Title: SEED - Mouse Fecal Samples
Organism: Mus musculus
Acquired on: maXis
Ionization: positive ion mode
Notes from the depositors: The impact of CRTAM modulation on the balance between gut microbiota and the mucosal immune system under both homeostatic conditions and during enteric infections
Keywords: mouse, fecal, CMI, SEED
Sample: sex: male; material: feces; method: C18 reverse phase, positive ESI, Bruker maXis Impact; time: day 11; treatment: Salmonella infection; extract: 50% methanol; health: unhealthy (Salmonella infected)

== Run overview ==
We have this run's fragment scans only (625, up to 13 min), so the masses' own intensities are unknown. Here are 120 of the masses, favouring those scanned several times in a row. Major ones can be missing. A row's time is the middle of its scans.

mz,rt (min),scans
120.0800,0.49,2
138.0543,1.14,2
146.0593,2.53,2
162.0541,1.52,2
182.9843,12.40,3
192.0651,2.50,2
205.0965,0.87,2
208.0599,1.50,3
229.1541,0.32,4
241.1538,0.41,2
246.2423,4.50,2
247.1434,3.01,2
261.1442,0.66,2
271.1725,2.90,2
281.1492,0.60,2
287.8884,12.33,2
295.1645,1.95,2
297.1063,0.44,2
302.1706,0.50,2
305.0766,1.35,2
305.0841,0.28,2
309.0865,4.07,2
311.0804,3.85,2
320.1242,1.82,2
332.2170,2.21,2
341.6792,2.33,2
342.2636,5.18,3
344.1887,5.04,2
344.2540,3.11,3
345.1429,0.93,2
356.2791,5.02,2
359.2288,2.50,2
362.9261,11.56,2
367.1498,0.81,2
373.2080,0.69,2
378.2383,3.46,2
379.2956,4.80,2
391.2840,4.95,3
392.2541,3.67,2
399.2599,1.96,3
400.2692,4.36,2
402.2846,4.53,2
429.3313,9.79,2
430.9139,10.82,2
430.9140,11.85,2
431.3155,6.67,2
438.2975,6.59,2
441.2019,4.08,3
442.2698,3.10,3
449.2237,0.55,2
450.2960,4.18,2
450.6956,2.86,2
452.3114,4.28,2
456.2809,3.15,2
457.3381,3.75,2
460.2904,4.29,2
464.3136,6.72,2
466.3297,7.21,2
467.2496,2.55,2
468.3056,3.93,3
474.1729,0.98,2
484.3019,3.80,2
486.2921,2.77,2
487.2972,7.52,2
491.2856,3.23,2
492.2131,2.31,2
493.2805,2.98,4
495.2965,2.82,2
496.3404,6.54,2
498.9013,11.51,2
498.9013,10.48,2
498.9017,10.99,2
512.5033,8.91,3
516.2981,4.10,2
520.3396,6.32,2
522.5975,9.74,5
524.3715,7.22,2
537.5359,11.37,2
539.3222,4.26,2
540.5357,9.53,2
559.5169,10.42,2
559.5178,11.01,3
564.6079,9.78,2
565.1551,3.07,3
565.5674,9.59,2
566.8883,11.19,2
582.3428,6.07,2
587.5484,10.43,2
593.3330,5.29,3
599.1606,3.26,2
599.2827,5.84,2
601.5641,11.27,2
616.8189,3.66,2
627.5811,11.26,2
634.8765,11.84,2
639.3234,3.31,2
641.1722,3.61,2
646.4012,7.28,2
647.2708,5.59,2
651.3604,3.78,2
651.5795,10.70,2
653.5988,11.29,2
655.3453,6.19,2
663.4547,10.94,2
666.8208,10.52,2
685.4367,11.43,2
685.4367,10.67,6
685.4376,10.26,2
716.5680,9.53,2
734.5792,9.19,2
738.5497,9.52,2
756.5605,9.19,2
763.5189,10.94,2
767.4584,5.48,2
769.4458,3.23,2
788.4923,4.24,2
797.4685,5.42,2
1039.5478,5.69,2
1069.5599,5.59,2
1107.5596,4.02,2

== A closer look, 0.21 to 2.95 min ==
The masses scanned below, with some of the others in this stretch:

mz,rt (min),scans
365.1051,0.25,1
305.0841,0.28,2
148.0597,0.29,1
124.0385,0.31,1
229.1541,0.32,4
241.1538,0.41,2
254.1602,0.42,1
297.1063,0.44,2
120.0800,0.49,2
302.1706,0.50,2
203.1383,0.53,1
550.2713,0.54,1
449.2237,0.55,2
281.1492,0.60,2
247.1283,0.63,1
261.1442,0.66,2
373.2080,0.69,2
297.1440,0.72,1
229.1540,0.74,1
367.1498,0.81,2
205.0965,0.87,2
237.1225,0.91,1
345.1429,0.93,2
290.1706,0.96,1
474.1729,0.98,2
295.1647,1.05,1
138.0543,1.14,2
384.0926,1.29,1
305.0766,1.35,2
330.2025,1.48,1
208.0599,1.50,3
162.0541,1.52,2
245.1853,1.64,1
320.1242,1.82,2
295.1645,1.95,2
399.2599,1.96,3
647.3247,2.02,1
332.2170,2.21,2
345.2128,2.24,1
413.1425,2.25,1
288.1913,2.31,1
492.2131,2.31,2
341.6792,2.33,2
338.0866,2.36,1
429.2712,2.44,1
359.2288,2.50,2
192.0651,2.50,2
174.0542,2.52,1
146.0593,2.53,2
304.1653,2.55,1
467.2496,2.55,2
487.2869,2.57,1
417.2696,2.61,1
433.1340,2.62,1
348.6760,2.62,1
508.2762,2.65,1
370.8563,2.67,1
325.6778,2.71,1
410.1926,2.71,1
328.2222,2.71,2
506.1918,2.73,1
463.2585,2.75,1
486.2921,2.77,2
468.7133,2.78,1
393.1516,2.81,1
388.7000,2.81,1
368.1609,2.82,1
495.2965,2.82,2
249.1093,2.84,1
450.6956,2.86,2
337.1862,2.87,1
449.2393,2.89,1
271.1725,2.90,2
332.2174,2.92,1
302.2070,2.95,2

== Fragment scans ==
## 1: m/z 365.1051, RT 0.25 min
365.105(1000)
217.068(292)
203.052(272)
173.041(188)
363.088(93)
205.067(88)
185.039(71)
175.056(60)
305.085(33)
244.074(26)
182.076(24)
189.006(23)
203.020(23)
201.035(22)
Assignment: Ion formula probably C12H22NaO11+. Confidence 0.84.
Assigned peaks:
  173.041 C5H10NaO5+ (loss of C7H12O6)
  175.056 C5H12NaO5+ (loss of C7H10O6)
  201.035 C6H10NaO6+ (loss of C6H12O5)
  203.052 C6H12NaO6+ (loss of C6H10O5)
  205.067 C6H14NaO6+ (loss of C6H8O5)
  217.068 C7H14NaO6+ (loss of C5H8O5)
  365.105 C12H22NaO11+ (precursor)

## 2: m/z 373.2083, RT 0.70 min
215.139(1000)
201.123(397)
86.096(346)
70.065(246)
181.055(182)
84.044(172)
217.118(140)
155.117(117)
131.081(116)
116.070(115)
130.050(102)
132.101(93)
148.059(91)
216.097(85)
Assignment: Ion formula probably C16H29N4O6+. Confidence 0.80.
Assigned peaks:
  70.065 C4H8N+
  84.044 C4H6NO+
  86.096 C5H12N+
  116.070 C5H10NO2+
  130.050 C5H8NO3+
  131.081 C5H11N2O2+
  132.101 C6H14NO2+
  148.059 C5H10NO4+
  155.117 C8H15N2O+
  201.123 C9H17N2O3+ (loss of C7H12N2O3)
  215.139 C10H19N2O3+ (loss of C6H10N2O3)
  216.097 C8H14N3O4+ (loss of C8H15NO2)
  217.118 C9H17N2O4+ (loss of C7H12N2O2)

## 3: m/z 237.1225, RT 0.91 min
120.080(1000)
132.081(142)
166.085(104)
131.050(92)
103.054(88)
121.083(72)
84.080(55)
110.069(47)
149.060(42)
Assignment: C12H17N2O3+; most likely C12H16N2O3 as [M+H]+. No structure assigned. Confidence 0.94. Class: Carboxylic acids and derivatives.
Assigned peaks:
  84.080 C5H10N+ (loss of C7H7NO3)
  103.054 C8H7+ (loss of C4H10N2O3)
  120.080 C8H10N+ (loss of C4H7NO3)
  132.081 C9H10N+ (loss of C3H7NO3)
  166.085 C9H12NO2+ (loss of C3H5NO)
Candidates for C12H16N2O3 [M+H]+, with the chance of each:
  2-(ethylcarbamoylamino)-3-phenylpropanoic acid, CCNC(=O)NC(Cc1ccccc1)C(=O)O (0.14)
  Ala-phe, CC(N)C(=O)NC(Cc1ccccc1)C(=O)O (0.11)
  beta-Ala-Phe, NCCC(=O)NC(Cc1ccccc1)C(=O)O (0.05)
  other (0.70)

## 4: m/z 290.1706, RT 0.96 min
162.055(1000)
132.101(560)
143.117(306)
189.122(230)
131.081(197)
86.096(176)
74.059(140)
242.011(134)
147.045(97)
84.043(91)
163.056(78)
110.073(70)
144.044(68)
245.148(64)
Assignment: C12H24N3O5+; most likely C12H23N3O5 as [M+H]+. No structure assigned. Confidence 0.96.
Assigned peaks:
  74.059 C3H8NO+
  84.043 C4H6NO+
  86.096 C5H12N+
  131.081 C5H11N2O2+ (loss of C7H13NO3)
  132.101 C6H14NO2+ (loss of C6H10N2O3)
  143.117 C7H15N2O+ (loss of C5H9NO4)
  144.044 C9H6NO+
  162.055 C9H8NO2+
  189.122 C8H17N2O3+ (loss of C4H7NO2)
  245.148 C11H21N2O4+ (loss of CH3NO)
Candidates for C12H23N3O5 [M+H]+, with the chance of each:
  Thr-Gly-Ile, CCC(C)C(NC(=O)CNC(=O)C(N)C(C)O)C(=O)O (0.07)
  Thr-Gly-Leu, CC(C)CC(NC(=O)CNC(=O)C(N)C(C)O)C(=O)O (0.06)
  other (0.87)

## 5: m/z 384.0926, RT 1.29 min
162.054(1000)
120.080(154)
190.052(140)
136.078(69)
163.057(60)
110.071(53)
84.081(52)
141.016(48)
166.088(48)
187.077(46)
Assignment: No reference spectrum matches. Formula: undetermined. Fragments with one fitting formula: 120.080 C8H10N+, 84.081 C5H10N+. Possible markers: 120.080 (phenylalanine immonium).

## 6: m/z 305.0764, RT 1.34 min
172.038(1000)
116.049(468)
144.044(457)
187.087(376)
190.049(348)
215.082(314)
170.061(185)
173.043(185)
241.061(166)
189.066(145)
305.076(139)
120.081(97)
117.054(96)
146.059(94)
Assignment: C14H13N2O6+; most likely C14H12N2O6 as [M+H]+. No structure assigned. Confidence 0.96. Class: Carboxylic acids and derivatives.
Assigned peaks:
  116.049 C8H6N+ (loss of C6H7NO6)
  120.081 C8H10N+ (loss of C6H3NO6)
  144.044 C9H6NO+ (loss of C5H7NO5)
  146.059 C9H8NO+ (loss of C5H5NO5)
  172.038 C10H6NO2+ (loss of C4H7NO4)
  187.087 C11H11N2O+ (loss of C3H2O5)
  189.066 C10H9N2O2+ (loss of C4H4O4)
  190.049 C10H8NO3+ (loss of C4H5NO3)
  215.082 C12H11N2O2+ (loss of C2H2O4)
  241.061 C13H9N2O3+ (loss of CH2O2 + H2O)
  305.076 C14H13N2O6+ (precursor)
Candidates for C14H12N2O6 [M+H]+, with the chance of each:
  2-(2-oxo-1,2-dihydroquinoline-4-carboxamido)succinic acid, O=C(O)CC(NC(=O)c1cc(O)nc2ccccc12)C(=O)O (0.30)
  other (0.70)

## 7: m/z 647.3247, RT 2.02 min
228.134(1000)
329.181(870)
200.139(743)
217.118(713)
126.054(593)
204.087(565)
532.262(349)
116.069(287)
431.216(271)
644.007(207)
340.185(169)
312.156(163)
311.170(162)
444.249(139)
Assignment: C27H47N6O12+; most likely C27H46N6O12 as [M+H]+. No structure assigned. Confidence 0.99.
Assigned peaks:
  116.069 C5H10NO2+
  126.054 C6H8NO2+
  200.139 C9H18N3O2+
  340.185 C16H26N3O5+
  444.249 C24H34N3O5+
Candidates for C27H46N6O12 [M+H]+, with the chance of each:
  CC(=O)NC1C(NC(=O)CC(N)C(=O)NC(CC(C)C)C(=O)NC(C(=O)N2CCCC2C(=O)O)C(C)O)OC(CO)C(O)C1O (in silico) (0.14)
  other (0.86)

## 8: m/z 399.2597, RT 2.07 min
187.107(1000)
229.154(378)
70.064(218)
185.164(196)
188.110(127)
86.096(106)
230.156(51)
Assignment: C19H35N4O5+; most likely C19H34N4O5 as [M+H]+. No structure assigned. Confidence 0.95. Class: Polypeptides.
Assigned peaks:
  70.064 C4H8N+
  86.096 C5H12N+
  185.164 C10H21N2O+
  187.107 C8H15N2O3+
  229.154 C11H21N2O3+ (loss of C8H14N2O2)
Candidates for C19H34N4O5 [M+H]+, with the chance of each:
  CC(C)CC(N)C(=O)NC(C(=O)N1CCCC1C(=O)NC(C)C(=O)O)C(C)C (in silico) (0.06)
  CCC(C)C(N)C(=O)NC(C(=O)N1CCCC1C(=O)NC(C)C(=O)O)C(C)C (in silico) (0.04)
  CCC(C)C(NC(=O)C(N)C(C)C)C(=O)N1CCCC1C(=O)NC(C)C(=O)O (in silico) (0.04)
  other (0.86)

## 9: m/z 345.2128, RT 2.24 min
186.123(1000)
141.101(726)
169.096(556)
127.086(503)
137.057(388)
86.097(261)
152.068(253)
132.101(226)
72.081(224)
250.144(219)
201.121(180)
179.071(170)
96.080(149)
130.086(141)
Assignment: C15H29N4O5+; most likely C15H28N4O5 as [M+H]+. No structure assigned. Confidence 0.96.
Assigned peaks:
  72.081 C4H10N+
  86.097 C5H12N+
  96.080 C6H10N+
  127.086 C6H11N2O+
  130.086 C6H12NO2+
  132.101 C6H14NO2+
  137.057 C6H7N3O+•
  141.101 C7H13N2O+
  152.068 C6H8N4O+•
  169.096 C8H13N2O2+ (loss of C7H16N2O3)
  186.123 C8H16N3O2+ (loss of C7H13NO3)
  201.121 C9H17N2O3+ (loss of C6H12N2O2)
Candidates for C15H28N4O5 [M+H]+, with the chance of each:
  Asn-Val-Leu, CC(C)CC(NC(=O)C(NC(=O)C(N)CC(N)=O)C(C)C)C(=O)O (0.19)
  Asn-Val-Ile, CCC(C)C(NC(=O)C(NC(=O)C(N)CC(N)=O)C(C)C)C(=O)O (0.05)
  other (0.76)

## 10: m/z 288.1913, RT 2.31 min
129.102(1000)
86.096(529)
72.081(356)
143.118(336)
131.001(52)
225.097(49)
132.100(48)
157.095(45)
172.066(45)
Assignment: C13H26N3O4+; most likely C13H25N3O4 as [M+H]+. No structure assigned. Confidence 0.97. Class: Carboxylic acids and derivatives.
Assigned peaks:
  72.081 C4H10N+
  86.096 C5H12N+
  129.102 C6H13N2O+ (loss of C7H13NO3)
Candidates for C13H25N3O4 [M+H]+, with the chance of each:
  Gly-Val-Leu, CC(C)CC(NC(=O)C(NC(=O)CN)C(C)C)C(=O)O (0.32)
  Gly-Val-Ile, CCC(C)C(NC(=O)C(NC(=O)CN)C(C)C)C(=O)O (0.07)
  other (0.61)

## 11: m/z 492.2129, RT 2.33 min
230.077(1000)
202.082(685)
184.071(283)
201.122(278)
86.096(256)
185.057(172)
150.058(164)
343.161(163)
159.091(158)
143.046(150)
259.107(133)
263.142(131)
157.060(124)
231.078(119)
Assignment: C19H34N5O8S+; most likely C19H33N5O8S as [M+H]+. No structure assigned. Confidence 0.98. Class: Polypeptides.
Assigned peaks:
  86.096 C5H12N+
  143.046 C8H5N3+•
  150.058 C5H12NO2S+
  157.060 C6H9N2O3+
  159.091 C10H11N2+
  184.071 C7H10N3O3+
  201.122 C9H17N2O3+
  202.082 C7H12N3O4+
  230.077 C8H12N3O5+
Candidates for C19H33N5O8S [M+H]+, with the chance of each:
  CSCCC(NC(=O)C(CC(C)C)NC(=O)C(CC(=O)O)NC(=O)C(N)CC(N)=O)C(=O)O (in silico) (0.12)
  CCC(C)C(NC(=O)C(CC(=O)O)NC(=O)C(N)CC(N)=O)C(=O)NC(CCSC)C(=O)O (in silico) (0.06)
  other (0.82)

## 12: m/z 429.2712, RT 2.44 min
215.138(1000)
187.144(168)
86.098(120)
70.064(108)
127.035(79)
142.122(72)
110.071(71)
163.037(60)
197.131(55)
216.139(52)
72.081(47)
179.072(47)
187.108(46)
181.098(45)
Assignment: Ion formula probably C20H37N4O6+. Confidence 0.56.
Assigned peaks:
  70.064 C4H8N+
  72.081 C4H10N+
  110.071 C5H8N3+
  142.122 C8H16NO+
  163.037 C9H7O3+
  187.144 C9H19N2O2+
  197.131 C15H17+
  215.138 C10H19N2O3+

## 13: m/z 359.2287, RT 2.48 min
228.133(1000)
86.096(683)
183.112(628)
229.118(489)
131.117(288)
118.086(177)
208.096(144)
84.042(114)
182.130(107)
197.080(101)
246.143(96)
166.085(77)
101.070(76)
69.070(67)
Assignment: C16H31N4O5+; most likely C16H30N4O5 as [M+H]+. No structure assigned. Confidence 0.98.
Assigned peaks:
  69.070 C5H9+
  86.096 C5H12N+
  101.070 C4H9N2O+
  118.086 C5H12NO2+
  131.117 C6H15N2O+
  166.085 C9H12NO2+ (loss of C7H19N3O3)
  183.112 C9H15N2O2+ (loss of C7H16N2O3)
  197.080 C10H13O4+ (loss of C6H18N4O)
  228.133 C10H18N3O3+ (loss of C6H13NO2)
  229.118 C10H17N2O4+ (loss of C6H14N2O)
  246.143 C10H20N3O4+ (loss of C6H11NO)
Candidates for C16H30N4O5 [M+H]+, with the chance of each:
  Ile-Gln-Val, CCC(C)C(N)C(=O)NC(CCC(N)=O)C(=O)NC(C(=O)O)C(C)C (0.19)
  Leu-Gln-Val, CC(C)CC(N)C(=O)NC(CCC(N)=O)C(=O)NC(C(=O)O)C(C)C (0.09)
  other (0.72)

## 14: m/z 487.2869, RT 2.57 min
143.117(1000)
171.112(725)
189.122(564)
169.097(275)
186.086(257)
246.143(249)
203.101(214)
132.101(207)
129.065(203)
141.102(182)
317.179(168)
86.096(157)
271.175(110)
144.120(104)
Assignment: Ion formula probably C21H39N6O7+. Confidence 0.54.
Assigned peaks:
  86.096 C5H12N+
  129.065 C5H9N2O2+
  132.101 C6H14NO2+
  141.102 C7H13N2O+
  143.117 C7H15N2O+
  169.097 C8H13N2O2+
  171.112 C8H15N2O2+
  186.086 C7H12N3O3+
  189.122 C8H17N2O3+
  203.101 C8H15N2O4+
  246.143 C10H20N3O4+
  271.175 C12H23N4O3+
  317.179 C13H25N4O5+ (loss of C8H14N2O2)
Candidates for C21H38N6O7 [M+H]+, with the chance of each:
  CCC(C)C(NC(=O)CNC(=O)C(NC(=O)C(C)N)C(C)C)C(=O)NCC(=O)NC(C)C(=O)O (0.21)
  CCC(C)C(NC(=O)C(C)NC(=O)CNC(=O)C(NC(=O)C(C)N)C(C)C)C(=O)NCC(=O)O (0.06)
  other (0.73)

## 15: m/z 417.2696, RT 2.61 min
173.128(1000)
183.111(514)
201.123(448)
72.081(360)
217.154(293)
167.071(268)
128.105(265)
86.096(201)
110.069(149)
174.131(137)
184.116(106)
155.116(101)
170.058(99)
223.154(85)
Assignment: C19H37N4O6+; most likely C19H36N4O6 as [M+H]+. No structure assigned. Confidence 0.95.
Assigned peaks:
  72.081 C4H10N+
  86.096 C5H12N+
  128.105 C7H14NO+
  170.058 C11H8NO+
  173.128 C8H17N2O2+
  183.111 C9H15N2O2+
  201.123 C9H17N2O3+
  217.154 C10H21N2O3+

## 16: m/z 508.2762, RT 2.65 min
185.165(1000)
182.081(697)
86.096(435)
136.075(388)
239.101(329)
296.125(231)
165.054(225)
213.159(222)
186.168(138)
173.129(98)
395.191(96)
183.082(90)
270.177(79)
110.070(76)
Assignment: C24H38N5O7+; most likely C24H37N5O7 as [M+H]+. No structure assigned. Confidence 0.99. Class: Polypeptides.
Assigned peaks:
  86.096 C5H12N+
  110.070 C5H8N3+
  136.075 C8H10NO+
  165.054 C9H9O3+
  182.081 C9H12NO3+
  185.165 C10H21N2O+
  213.159 C11H21N2O2+
  239.101 C11H15N2O4+
  270.177 C8H24N5O5+
  296.125 C15H20O6+•
  395.191 C18H27N4O6+ (loss of C6H11NO)
Candidates for C24H37N5O7 [M+H]+, with the chance of each:
  CC(C)CC(N)C(=O)NC(C(=O)NCC(=O)NCC(=O)NC(Cc1ccc(O)cc1)C(=O)O)C(C)C (in silico) (0.08)
  CCC(C)C(N)C(=O)NC(C(=O)NCC(=O)NCC(=O)NC(Cc1ccc(O)cc1)C(=O)O)C(C)C (in silico) (0.03)
  other (0.89)

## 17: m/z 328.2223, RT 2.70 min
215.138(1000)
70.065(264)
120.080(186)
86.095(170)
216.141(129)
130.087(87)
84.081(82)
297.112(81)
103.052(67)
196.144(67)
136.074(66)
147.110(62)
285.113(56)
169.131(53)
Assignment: C16H30N3O4+; most likely C16H29N3O4 as [M+H]+. No structure assigned. Confidence 0.95.
Assigned peaks:
  70.065 C4H8N+
  84.081 C5H10N+
  86.095 C5H12N+
  120.080 C8H10N+
  136.074 C8H10NO+ (loss of C8H20N2O3)
  196.144 C10H18N3O+ (loss of C6H12O3)
  215.138 C10H19N2O3+ (loss of C6H11NO)
Candidates for C16H29N3O4 [M+H]+, with the chance of each:
  Leu-Pro-Val, CC(C)CC(N)C(=O)N1CCCC1C(=O)NC(C(=O)O)C(C)C (0.27)
  Ile-Pro-Val, CCC(C)C(N)C(=O)N1CCCC1C(=O)NC(C(=O)O)C(C)C (0.23)
  other (0.50)

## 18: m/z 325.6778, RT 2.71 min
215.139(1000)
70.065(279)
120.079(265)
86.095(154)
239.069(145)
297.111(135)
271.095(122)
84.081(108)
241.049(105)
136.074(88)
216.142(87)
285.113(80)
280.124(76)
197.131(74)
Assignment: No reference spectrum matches. Formula: undetermined. Fragments with one fitting formula: 86.095 C5H12N+, 84.081 C5H10N+, 70.065 C4H8N+. Possible markers: 86.095 (leucine or isoleucine immonium), 70.065 (proline immonium).

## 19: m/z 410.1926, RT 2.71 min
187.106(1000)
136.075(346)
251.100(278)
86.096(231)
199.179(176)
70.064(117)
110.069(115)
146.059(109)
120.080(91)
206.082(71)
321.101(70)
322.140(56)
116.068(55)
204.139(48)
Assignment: C19H28N3O7+; most likely C19H27N3O7 as [M+H]+. No structure assigned. Confidence 0.87.
Assigned peaks:
  70.064 C4H8N+
  86.096 C5H12N+
  120.080 C8H10N+
  136.075 C8H10NO+
  146.059 C9H8NO+
  187.106 C8H15N2O3+
  199.179 C11H23N2O+
  251.100 C12H15N2O4+ (loss of C7H13NO3)
Candidates for C19H27N3O7 [M+H]+, with the chance of each:
  Tyr-Asp-Leu, CC(C)CC(NC(=O)C(CC(=O)O)NC(=O)C(N)Cc1ccc(O)cc1)C(=O)O (0.06)
  Tyr-Asp-Ile, CCC(C)C(NC(=O)C(CC(=O)O)NC(=O)C(N)Cc1ccc(O)cc1)C(=O)O (0.06)
  Asp-Tyr-Ile, CCC(C)C(NC(=O)C(Cc1ccc(O)cc1)NC(=O)C(N)CC(=O)O)C(=O)O (0.05)
  other (0.83)

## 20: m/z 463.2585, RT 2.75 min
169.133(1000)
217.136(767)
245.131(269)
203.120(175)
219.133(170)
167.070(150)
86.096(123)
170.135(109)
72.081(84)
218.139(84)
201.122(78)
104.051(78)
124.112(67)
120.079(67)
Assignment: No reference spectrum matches. Formula: undetermined. Fragments with one fitting formula: 124.112 C8H14N+, 120.079 C8H10N+, 86.096 C5H12N+, 72.081 C4H10N+.

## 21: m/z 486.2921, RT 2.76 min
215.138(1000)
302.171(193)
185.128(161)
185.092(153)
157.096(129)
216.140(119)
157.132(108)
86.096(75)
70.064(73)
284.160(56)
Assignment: C22H40N5O7+; most likely C22H39N5O7 as [M+H]+. No structure assigned. Confidence 0.98.
Assigned peaks:
  70.064 C4H8N+
  86.096 C5H12N+
  157.096 C7H13N2O2+
  157.132 C8H17N2O+
  185.092 C8H13N2O3+
  185.128 C9H17N2O2+
  215.138 C10H19N2O3+
  284.160 C13H22N3O4+
Candidates for C22H39N5O7 [M+H]+, with the chance of each:
  CC(C)CC(NC(=O)C(C)N)C(=O)NC(CO)C(=O)N1CCCC1C(=O)NC(C(=O)O)C(C)C (in silico) (0.06)
  CC(C)CC(N)C(=O)NC(C)C(=O)NC(CO)C(=O)N1CCCC1C(=O)NC(C(=O)O)C(C)C (in silico) (0.06)
  other (0.88)

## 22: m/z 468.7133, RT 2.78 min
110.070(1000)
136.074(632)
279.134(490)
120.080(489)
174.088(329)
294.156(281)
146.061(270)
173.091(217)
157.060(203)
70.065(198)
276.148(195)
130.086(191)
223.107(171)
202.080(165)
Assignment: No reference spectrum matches. Formula: undetermined. Fragments with one fitting formula: 120.080 C8H10N+, 110.070 C5H8N3+, 70.065 C4H8N+. Possible markers: 120.080 (phenylalanine immonium), 110.070 (histidine immonium), 70.065 (proline immonium).

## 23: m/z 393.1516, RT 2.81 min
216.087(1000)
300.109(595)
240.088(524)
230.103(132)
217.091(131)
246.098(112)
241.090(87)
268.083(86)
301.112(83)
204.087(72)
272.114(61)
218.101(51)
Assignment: Tentatively COC(=O)NC(C(=O)OC)C(O)Cc1c(C)nc2n(C)c3nc[nH]c3c(=O)n12 (C16H20N6O6, [M+H]+). Confidence 0.65. Class: Carboxylic acids and derivatives.
Assigned peaks:
  204.087 C9H10N5O+ (loss of C7H11NO5)
  216.087 C10H10N5O+ (loss of C6H11NO5)
  218.101 C9H16NO5+ (loss of C7H5N5O)
  230.103 C11H12N5O+ (loss of C5H9NO5)
  240.088 C12H10N5O+ (loss of C4H11NO5)
  272.114 C13H14N5O2+ (loss of C3H7NO4)
  300.109 C14H14N5O3+ (loss of C2H7NO3)
Candidates for C16H20N6O6 [M+H]+, with the chance of each:
  COC(=O)NC(C(=O)OC)C(O)Cc1c(C)nc2n(C)c3nc[nH]c3c(=O)n12 (0.65)
  COC(=O)NC(CC(O)c1c(C)nc2n(C)c3nc[nH]c3c(=O)n12)C(=O)OC (in silico) (0.03)
  other (0.32)

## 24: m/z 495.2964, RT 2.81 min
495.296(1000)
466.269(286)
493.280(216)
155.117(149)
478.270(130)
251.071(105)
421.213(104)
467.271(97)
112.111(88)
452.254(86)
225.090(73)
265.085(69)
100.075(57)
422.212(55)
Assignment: C28H39N4O4+; most likely C28H38N4O4 as [M+H]+. No structure assigned. This scan alone may not settle the call. Confidence 0.88.
Assigned peaks:
  100.075 C5H10NO+
  112.111 C7H14N+
  155.117 C8H15N2O+
  225.090 C15H13O2+
  265.085 C17H13O3+
  452.254 C26H34N3O4+ (loss of C2H5N)
  466.269 C27H36N3O4+ (loss of CH3N)
  478.270 C28H36N3O4+ (loss of NH3)
  495.296 C28H39N4O4+ (precursor)
Candidates for C28H38N4O4 [M+H]+, with the chance of each:
  O=C1CC2NCCCNCCCCN(CCCN1)C(=O)CCc1ccc(O)c(c1)Oc1ccc2cc1 (in silico) (0.11)
  O=C1CC2NCCCNCCCCN(CCCN1)C(=O)C(Cc1ccc(O)cc1)c1cc2ccc1O (in silico) (0.03)
  other (0.86)

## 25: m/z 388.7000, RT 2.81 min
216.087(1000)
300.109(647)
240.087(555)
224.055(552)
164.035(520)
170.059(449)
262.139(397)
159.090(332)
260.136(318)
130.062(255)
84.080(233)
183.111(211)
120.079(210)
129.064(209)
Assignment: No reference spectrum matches. Formula: undetermined. Fragments with one fitting formula: 159.090 C10H11N2+, 129.064 C5H9N2O2+, 84.080 C5H10N+. Possible markers: 159.090 (tryptophan immonium), 84.080 (lysine or pipecolate immonium).

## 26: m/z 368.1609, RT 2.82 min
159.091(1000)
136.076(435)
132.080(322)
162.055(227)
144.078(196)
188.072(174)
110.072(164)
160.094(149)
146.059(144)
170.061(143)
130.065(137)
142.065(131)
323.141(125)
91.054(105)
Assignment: Tentatively Tryptophyltyrosine, NC(Cc1c[nH]c2ccccc12)C(=O)NC(Cc1ccc(O)cc1)C(=O)O or a related isomer (C20H21N3O4, [M+H]+). Confidence 0.66. Class: Carboxylic acids and derivatives.
Assigned peaks:
  91.054 C7H7+
  110.072 C5H8N3+
  130.065 C9H8N+
  132.080 C9H10N+
  136.076 C8H10NO+
  142.065 C10H8N+
  146.059 C9H8NO+
  159.091 C10H11N2+
  162.055 C9H8NO2+

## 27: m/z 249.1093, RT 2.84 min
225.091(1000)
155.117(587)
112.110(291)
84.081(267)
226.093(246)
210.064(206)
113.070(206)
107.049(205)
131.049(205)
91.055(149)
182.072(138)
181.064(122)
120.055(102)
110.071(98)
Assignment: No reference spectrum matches. Formula: undetermined. Fragments with one fitting formula: 120.055 C6H6N3+, 113.070 C5H9N2O+, 107.049 C7H7O+, 91.055 C7H7+, 84.081 C5H10N+. Possible markers: 84.081 (lysine or pipecolate immonium).

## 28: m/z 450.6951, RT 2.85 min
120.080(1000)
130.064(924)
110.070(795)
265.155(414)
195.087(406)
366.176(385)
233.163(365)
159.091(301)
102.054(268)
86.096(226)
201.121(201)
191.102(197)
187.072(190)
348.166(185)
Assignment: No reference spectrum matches. Formula: undetermined. Fragments with one fitting formula: 159.091 C10H11N2+, 130.064 C9H8N+, 120.080 C8H10N+, 110.070 C5H8N3+, 102.054 C4H8NO2+, 86.096 C5H12N+. Possible markers: 159.091 (tryptophan immonium), 130.064 (indole methylene), 120.080 (phenylalanine immonium).

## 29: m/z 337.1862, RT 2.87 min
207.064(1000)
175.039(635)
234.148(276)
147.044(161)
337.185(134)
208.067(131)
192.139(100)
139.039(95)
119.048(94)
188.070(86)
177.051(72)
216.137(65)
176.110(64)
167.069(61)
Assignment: Ion formula probably C16H25N4O4+. Confidence 0.56.
Assigned peaks:
  119.048 C8H7O+
  147.044 C9H7O2+ (loss of C7H18N4O2)
  167.069 C9H11O3+ (loss of C7H14N4O)
  175.039 C10H7O3+ (loss of C6H18N4O)
  188.070 C11H10NO2+ (loss of C5H15N3O2)
  207.064 C11H11O4+ (loss of C5H14N4)
  216.137 C14H18NO+ (loss of C2H7N3O3)
  234.148 C14H20NO2+ (loss of C2H5N3O2)
  337.185 C16H25N4O4+ (precursor)

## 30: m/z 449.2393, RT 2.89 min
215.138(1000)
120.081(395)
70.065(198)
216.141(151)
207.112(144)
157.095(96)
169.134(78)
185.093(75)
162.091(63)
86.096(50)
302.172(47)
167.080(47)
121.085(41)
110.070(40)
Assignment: C22H33N4O6+; most likely C22H32N4O6 as [M+H]+. No structure assigned. Confidence 0.98.
Assigned peaks:
  70.065 C4H8N+
  86.096 C5H12N+
  110.070 C5H8N3+
  120.081 C8H10N+
  157.095 C7H13N2O2+
  162.091 C10H12NO+
  167.080 C8H11N2O2+
  169.134 C9H17N2O+
  207.112 C11H15N2O2+
  215.138 C10H19N2O3+
Candidates for C22H32N4O6 [M+H]+, with the chance of each:
  CC(C)C(NC(=O)C1CCCN1C(=O)C(CO)NC(=O)C(N)Cc1ccccc1)C(=O)O (in silico) (0.20)
  other (0.80)

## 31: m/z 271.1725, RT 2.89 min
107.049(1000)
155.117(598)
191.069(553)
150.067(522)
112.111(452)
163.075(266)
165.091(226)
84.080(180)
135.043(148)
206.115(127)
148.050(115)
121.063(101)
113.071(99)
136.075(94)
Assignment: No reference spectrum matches. Formula: undetermined. Fragments with one fitting formula: 112.111 C7H14N+, 84.080 C5H10N+. Possible markers: 84.080 (lysine or pipecolate immonium).

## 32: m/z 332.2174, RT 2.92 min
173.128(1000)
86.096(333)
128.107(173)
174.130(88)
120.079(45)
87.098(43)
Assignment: C15H30N3O5+; most likely C15H29N3O5 as [M+H]+. No structure assigned. Confidence 0.95. Class: Carboxylic acids and derivatives.
Assigned peaks:
  86.096 C5H12N+
  120.079 C8H10N+
  128.107 C7H14NO+
  173.128 C8H17N2O2+ (loss of C7H13NO3)
Candidates for C15H29N3O5 [M+H]+, with the chance of each:
  Ser-Ile-Ile, CCC(C)C(NC(=O)C(NC(=O)C(N)CO)C(C)CC)C(=O)O (0.16)
  Ser-Ile-Leu, CCC(C)C(NC(=O)C(N)CO)C(=O)NC(CC(C)C)C(=O)O (0.10)
  Ser-Leu-Leu, CC(C)CC(NC(=O)C(CC(C)C)NC(=O)C(N)CO)C(=O)O (0.04)
  Ser-Leu-Ile, CCC(C)C(NC(=O)C(CC(C)C)NC(=O)C(N)CO)C(=O)O (0.04)
  other (0.66)

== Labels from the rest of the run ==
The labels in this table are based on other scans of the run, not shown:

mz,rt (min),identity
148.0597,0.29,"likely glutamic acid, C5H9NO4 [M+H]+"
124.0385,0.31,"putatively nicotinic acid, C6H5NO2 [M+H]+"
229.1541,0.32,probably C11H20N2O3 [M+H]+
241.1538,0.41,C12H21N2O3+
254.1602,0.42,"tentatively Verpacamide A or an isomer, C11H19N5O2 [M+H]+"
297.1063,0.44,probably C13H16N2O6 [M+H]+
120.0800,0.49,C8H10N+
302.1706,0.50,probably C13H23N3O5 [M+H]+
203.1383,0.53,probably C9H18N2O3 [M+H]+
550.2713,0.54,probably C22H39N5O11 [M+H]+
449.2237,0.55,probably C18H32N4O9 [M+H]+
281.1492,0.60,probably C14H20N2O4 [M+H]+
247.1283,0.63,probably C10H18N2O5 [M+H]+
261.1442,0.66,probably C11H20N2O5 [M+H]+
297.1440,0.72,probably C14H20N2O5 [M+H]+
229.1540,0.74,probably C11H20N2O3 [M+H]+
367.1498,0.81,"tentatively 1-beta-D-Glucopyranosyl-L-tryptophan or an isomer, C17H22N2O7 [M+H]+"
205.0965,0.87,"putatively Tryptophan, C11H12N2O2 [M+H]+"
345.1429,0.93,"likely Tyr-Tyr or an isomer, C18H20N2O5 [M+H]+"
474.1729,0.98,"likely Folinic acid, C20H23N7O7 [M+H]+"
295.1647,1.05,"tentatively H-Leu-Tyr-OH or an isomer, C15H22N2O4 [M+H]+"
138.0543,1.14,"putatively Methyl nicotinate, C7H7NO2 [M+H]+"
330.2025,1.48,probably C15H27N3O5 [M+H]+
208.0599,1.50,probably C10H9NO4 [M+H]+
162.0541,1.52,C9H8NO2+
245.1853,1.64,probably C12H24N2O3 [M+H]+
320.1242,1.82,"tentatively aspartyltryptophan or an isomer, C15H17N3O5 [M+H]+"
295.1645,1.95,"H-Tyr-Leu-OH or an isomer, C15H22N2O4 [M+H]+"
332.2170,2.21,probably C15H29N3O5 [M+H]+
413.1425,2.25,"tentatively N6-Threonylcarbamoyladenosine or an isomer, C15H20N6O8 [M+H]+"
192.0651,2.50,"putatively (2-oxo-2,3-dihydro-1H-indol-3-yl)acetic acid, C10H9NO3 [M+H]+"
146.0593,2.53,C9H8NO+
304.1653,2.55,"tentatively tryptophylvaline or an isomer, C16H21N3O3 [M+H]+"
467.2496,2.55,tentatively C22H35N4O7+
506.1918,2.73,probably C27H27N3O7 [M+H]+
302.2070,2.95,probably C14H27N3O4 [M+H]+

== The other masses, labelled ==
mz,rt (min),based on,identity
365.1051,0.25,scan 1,tentatively C12H22NaO11+
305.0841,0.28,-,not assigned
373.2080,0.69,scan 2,tentatively C16H29N4O6+
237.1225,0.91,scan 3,probably C12H16N2O3 [M+H]+
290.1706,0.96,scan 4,probably C12H23N3O5 [M+H]+
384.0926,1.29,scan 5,not assigned
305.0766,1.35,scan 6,probably C14H12N2O6 [M+H]+
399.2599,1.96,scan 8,probably C19H34N4O5 [M+H]+
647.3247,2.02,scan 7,probably C27H46N6O12 [M+H]+
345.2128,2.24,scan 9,probably C15H28N4O5 [M+H]+
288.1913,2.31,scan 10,probably C13H25N3O4 [M+H]+
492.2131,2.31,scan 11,probably C19H33N5O8S [M+H]+
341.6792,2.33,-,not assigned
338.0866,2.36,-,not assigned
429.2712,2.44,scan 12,tentatively C20H37N4O6+
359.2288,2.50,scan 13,probably C16H30N4O5 [M+H]+
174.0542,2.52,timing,"probably [M+H-H2O]+ of the molecule that gives 192.0651 (putatively (2-oxo-2,3-dihydro-1H-indol-3-yl)acetic acid)"
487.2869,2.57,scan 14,tentatively C21H39N6O7+
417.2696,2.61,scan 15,probably C19H36N4O6 [M+H]+
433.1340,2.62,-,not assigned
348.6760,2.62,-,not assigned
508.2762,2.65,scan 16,probably C24H37N5O7 [M+H]+
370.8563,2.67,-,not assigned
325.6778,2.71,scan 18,not assigned
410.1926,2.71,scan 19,probably C19H27N3O7 [M+H]+
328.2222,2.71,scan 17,probably C16H29N3O4 [M+H]+
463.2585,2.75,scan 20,not assigned
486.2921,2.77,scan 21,probably C22H39N5O7 [M+H]+
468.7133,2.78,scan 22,not assigned
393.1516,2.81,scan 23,"tentatively COC(=O)NC(C(=O)OC)C(O)Cc1c(C)nc2n(C)c3nc[nH]c3c(=O)n12, C16H20N6O6 [M+H]+"
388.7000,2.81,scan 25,not assigned
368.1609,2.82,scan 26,"tentatively Tryptophyltyrosine or an isomer, C20H21N3O4 [M+H]+"
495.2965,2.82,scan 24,probably C28H38N4O4 [M+H]+
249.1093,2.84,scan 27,not assigned
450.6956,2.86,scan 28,not assigned
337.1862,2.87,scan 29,tentatively C16H25N4O4+
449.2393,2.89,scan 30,probably C22H32N4O6 [M+H]+
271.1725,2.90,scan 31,not assigned
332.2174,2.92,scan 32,probably C15H29N3O5 [M+H]+

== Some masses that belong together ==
- At 2.50 min, 2 masses probably come from one molecule, putatively (2-oxo-2,3-dihydro-1H-indol-3-yl)acetic acid (C10H9NO3): 192.0651 [M+H]+ and 174.0542 [M+H-H2O]+.